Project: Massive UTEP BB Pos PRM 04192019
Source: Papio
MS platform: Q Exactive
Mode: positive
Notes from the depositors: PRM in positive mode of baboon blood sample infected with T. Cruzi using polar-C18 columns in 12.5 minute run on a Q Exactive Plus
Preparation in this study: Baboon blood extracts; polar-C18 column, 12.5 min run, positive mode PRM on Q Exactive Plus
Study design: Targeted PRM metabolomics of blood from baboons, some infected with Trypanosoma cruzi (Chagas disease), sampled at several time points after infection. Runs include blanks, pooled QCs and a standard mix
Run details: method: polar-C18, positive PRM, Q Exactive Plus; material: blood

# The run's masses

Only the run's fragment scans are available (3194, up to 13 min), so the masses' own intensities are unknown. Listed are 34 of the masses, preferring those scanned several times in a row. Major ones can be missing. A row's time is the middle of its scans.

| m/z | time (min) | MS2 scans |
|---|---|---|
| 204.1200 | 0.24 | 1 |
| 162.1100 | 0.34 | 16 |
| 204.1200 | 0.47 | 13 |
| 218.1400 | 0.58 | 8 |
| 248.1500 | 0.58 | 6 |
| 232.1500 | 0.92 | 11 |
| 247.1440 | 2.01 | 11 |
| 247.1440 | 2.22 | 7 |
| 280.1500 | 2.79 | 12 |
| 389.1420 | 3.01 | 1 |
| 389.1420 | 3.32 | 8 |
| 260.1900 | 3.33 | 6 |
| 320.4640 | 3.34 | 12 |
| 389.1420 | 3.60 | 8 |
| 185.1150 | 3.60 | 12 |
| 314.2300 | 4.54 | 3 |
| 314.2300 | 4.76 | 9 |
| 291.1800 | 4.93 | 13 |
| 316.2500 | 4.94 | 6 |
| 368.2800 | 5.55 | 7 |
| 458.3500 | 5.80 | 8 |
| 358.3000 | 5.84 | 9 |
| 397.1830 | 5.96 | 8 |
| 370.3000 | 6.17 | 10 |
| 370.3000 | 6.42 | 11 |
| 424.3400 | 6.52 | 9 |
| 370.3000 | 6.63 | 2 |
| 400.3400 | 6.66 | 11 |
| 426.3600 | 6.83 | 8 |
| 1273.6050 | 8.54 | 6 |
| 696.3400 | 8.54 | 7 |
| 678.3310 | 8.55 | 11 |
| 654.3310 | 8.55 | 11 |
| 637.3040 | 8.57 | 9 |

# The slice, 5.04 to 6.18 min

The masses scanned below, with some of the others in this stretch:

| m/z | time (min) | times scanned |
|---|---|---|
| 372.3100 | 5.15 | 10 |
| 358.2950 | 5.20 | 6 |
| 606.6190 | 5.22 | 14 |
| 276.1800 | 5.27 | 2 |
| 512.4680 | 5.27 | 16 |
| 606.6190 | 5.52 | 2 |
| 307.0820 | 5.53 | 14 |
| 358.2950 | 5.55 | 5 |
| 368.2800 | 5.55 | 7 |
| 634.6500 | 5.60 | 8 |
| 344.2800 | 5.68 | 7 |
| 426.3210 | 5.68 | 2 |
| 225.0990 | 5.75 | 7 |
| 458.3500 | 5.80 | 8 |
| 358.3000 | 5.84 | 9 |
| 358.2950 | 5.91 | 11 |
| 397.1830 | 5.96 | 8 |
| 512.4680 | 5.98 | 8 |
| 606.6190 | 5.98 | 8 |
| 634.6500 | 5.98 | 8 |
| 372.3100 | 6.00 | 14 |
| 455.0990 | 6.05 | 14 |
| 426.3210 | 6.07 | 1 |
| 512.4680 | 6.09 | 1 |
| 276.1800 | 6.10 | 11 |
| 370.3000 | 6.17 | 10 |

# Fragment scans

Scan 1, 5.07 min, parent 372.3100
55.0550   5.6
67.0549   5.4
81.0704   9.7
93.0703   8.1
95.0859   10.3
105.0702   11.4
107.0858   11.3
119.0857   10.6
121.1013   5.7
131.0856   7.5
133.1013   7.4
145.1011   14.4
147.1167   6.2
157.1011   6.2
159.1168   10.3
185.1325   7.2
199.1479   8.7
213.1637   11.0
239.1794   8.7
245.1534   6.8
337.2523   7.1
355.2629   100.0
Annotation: Composition C21H42NO4+; not identified further. A better scan would help confirm this. Much of the strong signal is not assigned to this ion.

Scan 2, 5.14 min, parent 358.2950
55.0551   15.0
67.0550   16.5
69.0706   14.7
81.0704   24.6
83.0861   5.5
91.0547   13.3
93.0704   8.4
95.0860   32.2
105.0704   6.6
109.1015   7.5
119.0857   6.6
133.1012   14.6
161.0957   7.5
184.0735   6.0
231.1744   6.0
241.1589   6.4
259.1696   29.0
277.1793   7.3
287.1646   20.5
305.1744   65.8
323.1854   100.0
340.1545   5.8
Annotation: Tentative composition C20H40NO4+. A better scan would help confirm this. Much of the strong signal is not assigned to this ion.

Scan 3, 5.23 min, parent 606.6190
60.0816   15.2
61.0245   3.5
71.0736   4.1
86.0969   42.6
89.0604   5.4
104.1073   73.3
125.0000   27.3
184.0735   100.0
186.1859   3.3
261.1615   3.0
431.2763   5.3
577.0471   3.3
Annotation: Low-mass fragments fit 104.1073 C5H14NO+, 89.0604 C4H9O2+, 86.0969 C5H12N+, 60.0816 C3H10N+. Often a marker: 104.1073 (choline); isomers are possible. No formula scored well. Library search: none.

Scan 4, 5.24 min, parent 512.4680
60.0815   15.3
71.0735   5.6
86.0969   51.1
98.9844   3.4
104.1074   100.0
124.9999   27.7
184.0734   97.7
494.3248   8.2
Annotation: Low-mass fragments fit 104.1074 C5H14NO+, 86.0969 C5H12N+, 60.0815 C3H10N+. Often a marker: 104.1074 (choline); isomers are possible. No formula scored well. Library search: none.

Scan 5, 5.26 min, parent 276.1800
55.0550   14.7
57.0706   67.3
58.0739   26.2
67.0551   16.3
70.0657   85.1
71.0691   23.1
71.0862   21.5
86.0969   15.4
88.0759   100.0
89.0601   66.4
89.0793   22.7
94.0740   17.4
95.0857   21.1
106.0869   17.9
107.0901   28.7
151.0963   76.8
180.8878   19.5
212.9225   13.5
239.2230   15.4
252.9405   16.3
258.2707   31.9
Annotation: Composition C13H26NO5+; not identified further. A better scan would help confirm this.
Fragment ions: m/z 55.0550 C4H7+; m/z 57.0706 C4H9+; m/z 67.0551 C5H7+; m/z 70.0657 C4H8N+; m/z 71.0862 C5H11+; m/z 86.0969 C5H12N+ (loss of C8H14O5); m/z 88.0759 C4H10NO+ (loss of C9H16O4); m/z 89.0601 C4H9O2+ (loss of C9H17NO3); m/z 95.0857 C7H11+ (loss of C6H15NO5); m/z 106.0869 C4H12NO2+ (loss of C9H14O3); m/z 151.0963 C6H15O4+ (loss of C7H11NO)

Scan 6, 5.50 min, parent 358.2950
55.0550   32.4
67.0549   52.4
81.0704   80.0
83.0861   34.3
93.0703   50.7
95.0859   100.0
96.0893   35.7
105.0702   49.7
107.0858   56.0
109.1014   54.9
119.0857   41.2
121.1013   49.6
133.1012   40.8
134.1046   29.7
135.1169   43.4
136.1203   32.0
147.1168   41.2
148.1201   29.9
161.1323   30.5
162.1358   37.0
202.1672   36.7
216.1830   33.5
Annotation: Tentative composition C20H40NO4+. A better scan would help confirm this.
Fragment ions: m/z 55.0550 C4H7+; m/z 67.0549 C5H7+; m/z 81.0704 C6H9+; m/z 83.0861 C6H11+; m/z 93.0703 C7H9+; m/z 95.0859 C7H11+; m/z 105.0702 C8H9+; m/z 107.0858 C8H11+; m/z 109.1014 C8H13+; m/z 119.0857 C9H11+; m/z 121.1013 C9H13+; m/z 133.1012 C10H13+; m/z 135.1169 C10H15+; m/z 147.1168 C11H15+; m/z 161.1323 C12H17+

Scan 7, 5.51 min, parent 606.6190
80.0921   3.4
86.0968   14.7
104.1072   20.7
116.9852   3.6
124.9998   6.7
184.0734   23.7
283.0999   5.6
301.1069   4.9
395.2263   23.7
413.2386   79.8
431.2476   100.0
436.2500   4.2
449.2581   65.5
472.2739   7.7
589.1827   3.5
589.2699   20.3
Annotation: Low-mass fragments fit 104.1072 C5H14NO+, 86.0968 C5H12N+. Often a marker: 104.1072 (choline); isomers are possible. No formula scored well. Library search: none.

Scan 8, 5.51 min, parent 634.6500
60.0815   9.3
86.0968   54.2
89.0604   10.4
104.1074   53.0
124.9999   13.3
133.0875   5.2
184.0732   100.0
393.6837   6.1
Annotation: Low-mass fragments fit 104.1074 C5H14NO+, 89.0604 C4H9O2+, 86.0968 C5H12N+, 60.0815 C3H10N+. Often a marker: 104.1074 (choline); isomers are possible. No formula scored well. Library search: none.

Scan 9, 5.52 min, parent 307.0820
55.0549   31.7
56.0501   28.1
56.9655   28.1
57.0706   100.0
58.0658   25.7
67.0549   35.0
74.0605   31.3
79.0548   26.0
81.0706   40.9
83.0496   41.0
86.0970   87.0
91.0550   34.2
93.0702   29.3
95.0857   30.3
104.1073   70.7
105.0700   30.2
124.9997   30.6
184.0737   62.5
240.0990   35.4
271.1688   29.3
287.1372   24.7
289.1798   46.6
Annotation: Low-mass fragments fit 105.0700 C8H9+, 104.1073 C5H14NO+, 95.0857 C7H11+, 93.0702 C7H9+, 91.0550 C7H7+, 86.0970 C5H12N+, 81.0706 C6H9+, 79.0548 C6H7+, 74.0605 C3H8NO+, 67.0549 C5H7+, 58.0658 C3H8N+, 57.0706 C4H9+, 56.0501 C3H6N+, 55.0549 C4H7+. Often a marker: 104.1073 (choline), 91.0550 (benzyl or tropylium); isomers are possible. No formula scored well. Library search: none.

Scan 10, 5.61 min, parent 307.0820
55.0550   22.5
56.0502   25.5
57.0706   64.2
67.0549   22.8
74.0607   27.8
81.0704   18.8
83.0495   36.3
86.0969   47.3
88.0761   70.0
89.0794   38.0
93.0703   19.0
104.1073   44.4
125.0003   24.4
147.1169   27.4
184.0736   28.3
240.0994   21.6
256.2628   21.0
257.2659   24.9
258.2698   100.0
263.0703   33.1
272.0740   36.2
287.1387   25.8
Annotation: Tentative composition C16H11N4O3+. The call may need more than this one scan.

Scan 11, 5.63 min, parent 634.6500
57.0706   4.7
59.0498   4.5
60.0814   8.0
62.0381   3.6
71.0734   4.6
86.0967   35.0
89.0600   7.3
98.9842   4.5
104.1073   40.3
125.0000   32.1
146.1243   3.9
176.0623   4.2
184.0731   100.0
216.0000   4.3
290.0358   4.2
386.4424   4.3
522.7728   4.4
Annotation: Low-mass fragments fit 104.1073 C5H14NO+, 89.0600 C4H9O2+, 86.0967 C5H12N+, 60.0814 C3H10N+. Often a marker: 104.1073 (choline); isomers are possible. No formula scored well. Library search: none.

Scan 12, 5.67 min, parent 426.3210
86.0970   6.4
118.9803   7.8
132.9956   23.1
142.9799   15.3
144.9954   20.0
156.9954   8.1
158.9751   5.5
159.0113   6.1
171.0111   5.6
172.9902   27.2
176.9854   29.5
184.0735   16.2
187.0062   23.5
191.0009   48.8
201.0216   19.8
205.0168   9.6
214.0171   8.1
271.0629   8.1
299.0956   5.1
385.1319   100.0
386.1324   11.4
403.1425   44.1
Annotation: Composition C24H44NO5+; not identified further. A better scan would help confirm this. Much of the strong signal is not assigned to this ion.

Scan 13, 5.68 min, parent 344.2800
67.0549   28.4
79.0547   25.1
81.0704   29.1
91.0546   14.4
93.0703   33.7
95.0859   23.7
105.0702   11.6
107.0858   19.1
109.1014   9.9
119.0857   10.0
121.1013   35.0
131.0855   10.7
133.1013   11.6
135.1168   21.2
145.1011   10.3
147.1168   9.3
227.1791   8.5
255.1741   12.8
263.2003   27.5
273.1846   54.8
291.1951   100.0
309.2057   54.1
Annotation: Composition C19H38NO4+; not identified further. A better scan would help confirm this.
Fragment ions: m/z 67.0549 C5H7+; m/z 79.0547 C6H7+; m/z 81.0704 C6H9+; m/z 91.0546 C7H7+; m/z 93.0703 C7H9+; m/z 95.0859 C7H11+; m/z 105.0702 C8H9+; m/z 107.0858 C8H11+; m/z 109.1014 C8H13+; m/z 119.0857 C9H11+; m/z 121.1013 C9H13+; m/z 131.0855 C10H11+; m/z 133.1013 C10H13+; m/z 135.1168 C10H15+; m/z 145.1011 C11H13+; m/z 147.1168 C11H15+; m/z 227.1791 C17H23+; m/z 263.2003 C17H27O2+

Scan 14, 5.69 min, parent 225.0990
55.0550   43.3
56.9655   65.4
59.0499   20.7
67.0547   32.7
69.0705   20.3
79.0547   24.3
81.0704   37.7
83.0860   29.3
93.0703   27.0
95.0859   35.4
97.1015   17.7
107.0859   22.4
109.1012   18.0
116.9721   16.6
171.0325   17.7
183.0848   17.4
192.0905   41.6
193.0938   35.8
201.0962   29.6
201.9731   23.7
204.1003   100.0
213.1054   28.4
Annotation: Low-mass fragments fit 107.0859 C8H11+, 95.0859 C7H11+, 93.0703 C7H9+, 83.0860 C6H11+, 81.0704 C6H9+, 79.0547 C6H7+, 69.0705 C5H9+, 67.0547 C5H7+, 59.0499 C3H7O+, 55.0550 C4H7+. No formula scored well. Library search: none.

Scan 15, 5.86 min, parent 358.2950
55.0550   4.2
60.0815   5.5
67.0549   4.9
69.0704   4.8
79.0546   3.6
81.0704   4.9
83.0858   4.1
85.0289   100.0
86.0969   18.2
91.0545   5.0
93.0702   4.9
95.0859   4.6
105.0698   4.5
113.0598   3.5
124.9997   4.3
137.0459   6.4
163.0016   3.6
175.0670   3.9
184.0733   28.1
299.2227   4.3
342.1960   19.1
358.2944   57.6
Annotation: Lipid: CAR 13:0 (C20H39NO4, [M+H]+).
Fragment ions: m/z 55.0550 C4H7+; m/z 60.0815 C3H10N+; m/z 67.0549 C5H7+; m/z 69.0704 C5H9+; m/z 81.0704 C6H9+; m/z 83.0858 C6H11+; m/z 85.0289 C4H5O2+; m/z 86.0969 C5H12N+; m/z 91.0545 C7H7+; m/z 93.0702 C7H9+; m/z 95.0859 C7H11+; m/z 105.0698 C8H9+; m/z 299.2227 C17H31O4+ (loss of C3H9N); m/z 358.2944 C20H40NO4+ precursor

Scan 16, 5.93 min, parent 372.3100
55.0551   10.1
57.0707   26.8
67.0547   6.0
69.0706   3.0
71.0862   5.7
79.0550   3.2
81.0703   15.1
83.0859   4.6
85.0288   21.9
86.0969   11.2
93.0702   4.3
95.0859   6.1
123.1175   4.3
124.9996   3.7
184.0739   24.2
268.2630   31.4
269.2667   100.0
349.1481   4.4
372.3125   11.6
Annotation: Composition C21H42NO4+; not identified further. A better scan would help confirm this.

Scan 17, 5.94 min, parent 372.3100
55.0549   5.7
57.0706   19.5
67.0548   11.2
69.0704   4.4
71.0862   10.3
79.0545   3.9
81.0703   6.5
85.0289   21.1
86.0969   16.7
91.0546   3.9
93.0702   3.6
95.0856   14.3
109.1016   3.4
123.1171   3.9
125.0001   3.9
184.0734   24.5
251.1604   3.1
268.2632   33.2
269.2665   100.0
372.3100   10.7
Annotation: Composition C21H42NO4+; not identified further. Class: Fatty Acyls. A better scan would help confirm this.
Fragment ions: m/z 55.0549 C4H7+; m/z 57.0706 C4H9+; m/z 67.0548 C5H7+; m/z 69.0704 C5H9+; m/z 71.0862 C5H11+; m/z 81.0703 C6H9+; m/z 85.0289 C4H5O2+; m/z 86.0969 C5H12N+; m/z 95.0856 C7H11+; m/z 268.2632 C17H34NO+ (loss of C4H8O3); m/z 372.3100 C21H42NO4+ precursor

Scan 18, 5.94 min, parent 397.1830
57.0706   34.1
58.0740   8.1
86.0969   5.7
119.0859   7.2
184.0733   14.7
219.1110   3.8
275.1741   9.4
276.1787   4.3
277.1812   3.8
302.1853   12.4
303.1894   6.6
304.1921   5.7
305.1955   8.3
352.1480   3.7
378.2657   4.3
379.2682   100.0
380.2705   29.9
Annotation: Composition C18H30NaO8+; not identified further. A better scan would help confirm this.

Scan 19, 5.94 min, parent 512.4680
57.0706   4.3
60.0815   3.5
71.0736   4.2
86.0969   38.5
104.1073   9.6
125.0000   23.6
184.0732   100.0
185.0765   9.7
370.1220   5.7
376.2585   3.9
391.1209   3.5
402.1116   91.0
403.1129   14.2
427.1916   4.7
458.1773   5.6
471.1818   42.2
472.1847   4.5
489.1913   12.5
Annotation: Low-mass fragments fit 104.1073 C5H14NO+, 86.0969 C5H12N+. No formula scored well. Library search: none.

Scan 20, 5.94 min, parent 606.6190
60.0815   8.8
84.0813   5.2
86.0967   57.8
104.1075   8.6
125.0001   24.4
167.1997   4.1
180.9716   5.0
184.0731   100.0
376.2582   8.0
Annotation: Low-mass fragments fit 104.1075 C5H14NO+, 86.0967 C5H12N+, 84.0813 C5H10N+, 60.0815 C3H10N+. No formula scored well. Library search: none.

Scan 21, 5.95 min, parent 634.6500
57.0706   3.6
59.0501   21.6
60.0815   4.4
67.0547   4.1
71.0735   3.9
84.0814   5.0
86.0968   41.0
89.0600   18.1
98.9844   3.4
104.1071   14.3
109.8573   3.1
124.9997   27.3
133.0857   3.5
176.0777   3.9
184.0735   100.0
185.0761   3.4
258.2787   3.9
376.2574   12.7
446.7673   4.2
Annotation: Low-mass fragments fit 104.1071 C5H14NO+, 89.0600 C4H9O2+, 86.0968 C5H12N+, 59.0501 C3H7O+. Often a marker: 89.0600 (polyethylene glycol unit); isomers are possible. No formula scored well. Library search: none.

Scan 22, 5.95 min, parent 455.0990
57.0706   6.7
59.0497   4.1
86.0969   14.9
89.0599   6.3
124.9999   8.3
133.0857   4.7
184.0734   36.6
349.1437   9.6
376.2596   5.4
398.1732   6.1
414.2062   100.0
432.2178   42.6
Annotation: Low-mass fragments fit 89.0599 C4H9O2+, 86.0969 C5H12N+, 57.0706 C4H9+. No formula scored well. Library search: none.

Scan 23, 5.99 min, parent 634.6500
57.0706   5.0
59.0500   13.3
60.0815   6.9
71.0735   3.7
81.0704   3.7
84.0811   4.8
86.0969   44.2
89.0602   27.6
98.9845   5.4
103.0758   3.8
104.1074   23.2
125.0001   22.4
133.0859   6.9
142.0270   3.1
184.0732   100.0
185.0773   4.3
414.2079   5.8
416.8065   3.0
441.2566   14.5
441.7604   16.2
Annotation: Low-mass fragments fit 104.1074 C5H14NO+, 89.0602 C4H9O2+, 86.0969 C5H12N+, 60.0815 C3H10N+, 59.0500 C3H7O+. Often a marker: 104.1074 (choline), 89.0602 (polyethylene glycol unit); isomers are possible. No formula scored well. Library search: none.

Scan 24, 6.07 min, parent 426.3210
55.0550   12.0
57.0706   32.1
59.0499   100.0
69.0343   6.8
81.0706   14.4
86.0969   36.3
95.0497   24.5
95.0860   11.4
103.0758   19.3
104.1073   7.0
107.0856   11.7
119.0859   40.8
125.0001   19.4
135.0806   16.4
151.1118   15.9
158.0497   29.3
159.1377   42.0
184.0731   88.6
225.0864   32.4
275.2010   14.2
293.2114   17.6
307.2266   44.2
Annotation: Low-mass fragments fit 119.0859 C9H11+, 107.0856 C8H11+, 104.1073 C5H14NO+, 95.0860 C7H11+, 86.0969 C5H12N+, 81.0706 C6H9+, 59.0499 C3H7O+, 57.0706 C4H9+, 55.0550 C4H7+. No formula scored well. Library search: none.

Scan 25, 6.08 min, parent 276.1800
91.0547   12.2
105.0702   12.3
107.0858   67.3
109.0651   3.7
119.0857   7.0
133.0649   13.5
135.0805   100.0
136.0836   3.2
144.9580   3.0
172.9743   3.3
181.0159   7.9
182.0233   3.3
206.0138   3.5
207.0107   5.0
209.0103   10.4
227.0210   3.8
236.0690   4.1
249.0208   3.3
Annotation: Tentative composition C13H26NO5+. A better scan would help confirm this.
Fragment ions: m/z 91.0547 C7H7+; m/z 105.0702 C8H9+; m/z 107.0858 C8H11+; m/z 119.0857 C9H11+; m/z 133.0649 C9H9O+; m/z 135.0805 C9H11O+

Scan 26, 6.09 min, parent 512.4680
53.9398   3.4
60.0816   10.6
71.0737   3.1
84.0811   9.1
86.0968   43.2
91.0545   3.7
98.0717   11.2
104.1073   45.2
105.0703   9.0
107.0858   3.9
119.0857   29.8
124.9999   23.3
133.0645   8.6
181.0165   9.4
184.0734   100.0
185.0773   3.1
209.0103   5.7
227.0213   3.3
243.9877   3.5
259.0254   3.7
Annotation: Low-mass fragments fit 119.0857 C9H11+, 105.0703 C8H9+, 104.1073 C5H14NO+, 86.0968 C5H12N+, 84.0811 C5H10N+, 60.0816 C3H10N+. Often a marker: 104.1073 (choline); isomers are possible. No formula scored well. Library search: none.

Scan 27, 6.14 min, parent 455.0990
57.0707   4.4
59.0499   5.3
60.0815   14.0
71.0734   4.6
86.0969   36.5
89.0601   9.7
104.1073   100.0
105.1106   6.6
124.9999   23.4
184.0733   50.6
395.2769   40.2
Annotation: Low-mass fragments fit 104.1073 C5H14NO+, 89.0601 C4H9O2+, 86.0969 C5H12N+, 60.0815 C3H10N+, 59.0499 C3H7O+. Often a marker: 104.1073 (choline); isomers are possible. No formula scored well. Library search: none.

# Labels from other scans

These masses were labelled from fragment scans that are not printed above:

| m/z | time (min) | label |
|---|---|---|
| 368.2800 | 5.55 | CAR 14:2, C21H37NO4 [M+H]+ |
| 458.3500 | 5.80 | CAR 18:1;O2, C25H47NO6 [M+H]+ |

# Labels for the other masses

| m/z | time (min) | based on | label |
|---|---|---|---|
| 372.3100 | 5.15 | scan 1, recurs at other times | probably C21H42NO4+ (the spectrum may be mixed) (perhaps background, or a peak's tail) |
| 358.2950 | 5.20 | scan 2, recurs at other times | tentatively C20H40NO4+ (the spectrum may be mixed) (perhaps background, or a peak's tail) |
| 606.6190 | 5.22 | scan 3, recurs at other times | not assigned (perhaps background, or a peak's tail) |
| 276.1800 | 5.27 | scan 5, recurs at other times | probably C13H26NO5+ (perhaps background, or a peak's tail) |
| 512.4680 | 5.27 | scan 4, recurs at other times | not assigned (perhaps background, or a peak's tail) |
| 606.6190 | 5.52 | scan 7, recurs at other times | not assigned (perhaps background, or a peak's tail) |
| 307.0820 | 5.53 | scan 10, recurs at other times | tentatively C16H11N4O3+ (perhaps background, or a peak's tail) |
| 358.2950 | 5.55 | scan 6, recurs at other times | tentatively C20H40NO4+ (perhaps background, or a peak's tail) |
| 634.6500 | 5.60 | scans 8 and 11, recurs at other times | not assigned (perhaps background, or a peak's tail) |
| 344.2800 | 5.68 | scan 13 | probably C19H38NO4+ |
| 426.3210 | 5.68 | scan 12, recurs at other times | probably C24H44NO5+ (the spectrum may be mixed) (perhaps background, or a peak's tail) |
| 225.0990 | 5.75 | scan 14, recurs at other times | not assigned (perhaps background, or a peak's tail) |
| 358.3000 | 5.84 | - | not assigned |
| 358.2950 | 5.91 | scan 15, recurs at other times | CAR 13:0, C20H39NO4 [M+H]+ (perhaps background, or a peak's tail) |
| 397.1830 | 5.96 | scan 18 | probably C18H30NaO8+ |
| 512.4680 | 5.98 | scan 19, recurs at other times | not assigned (perhaps background, or a peak's tail) |
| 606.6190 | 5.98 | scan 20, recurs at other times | not assigned (perhaps background, or a peak's tail) |
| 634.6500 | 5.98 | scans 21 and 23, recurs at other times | not assigned (perhaps background, or a peak's tail) |
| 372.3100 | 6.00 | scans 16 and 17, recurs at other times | probably C21H42NO4+ (perhaps background, or a peak's tail) |
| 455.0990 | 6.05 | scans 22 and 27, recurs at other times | not assigned (perhaps background, or a peak's tail) |
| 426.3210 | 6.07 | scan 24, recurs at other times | not assigned (perhaps background, or a peak's tail) |
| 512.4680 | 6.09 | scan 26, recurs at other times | not assigned (perhaps background, or a peak's tail) |
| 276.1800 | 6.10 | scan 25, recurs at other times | tentatively C13H26NO5+ (perhaps background, or a peak's tail) |
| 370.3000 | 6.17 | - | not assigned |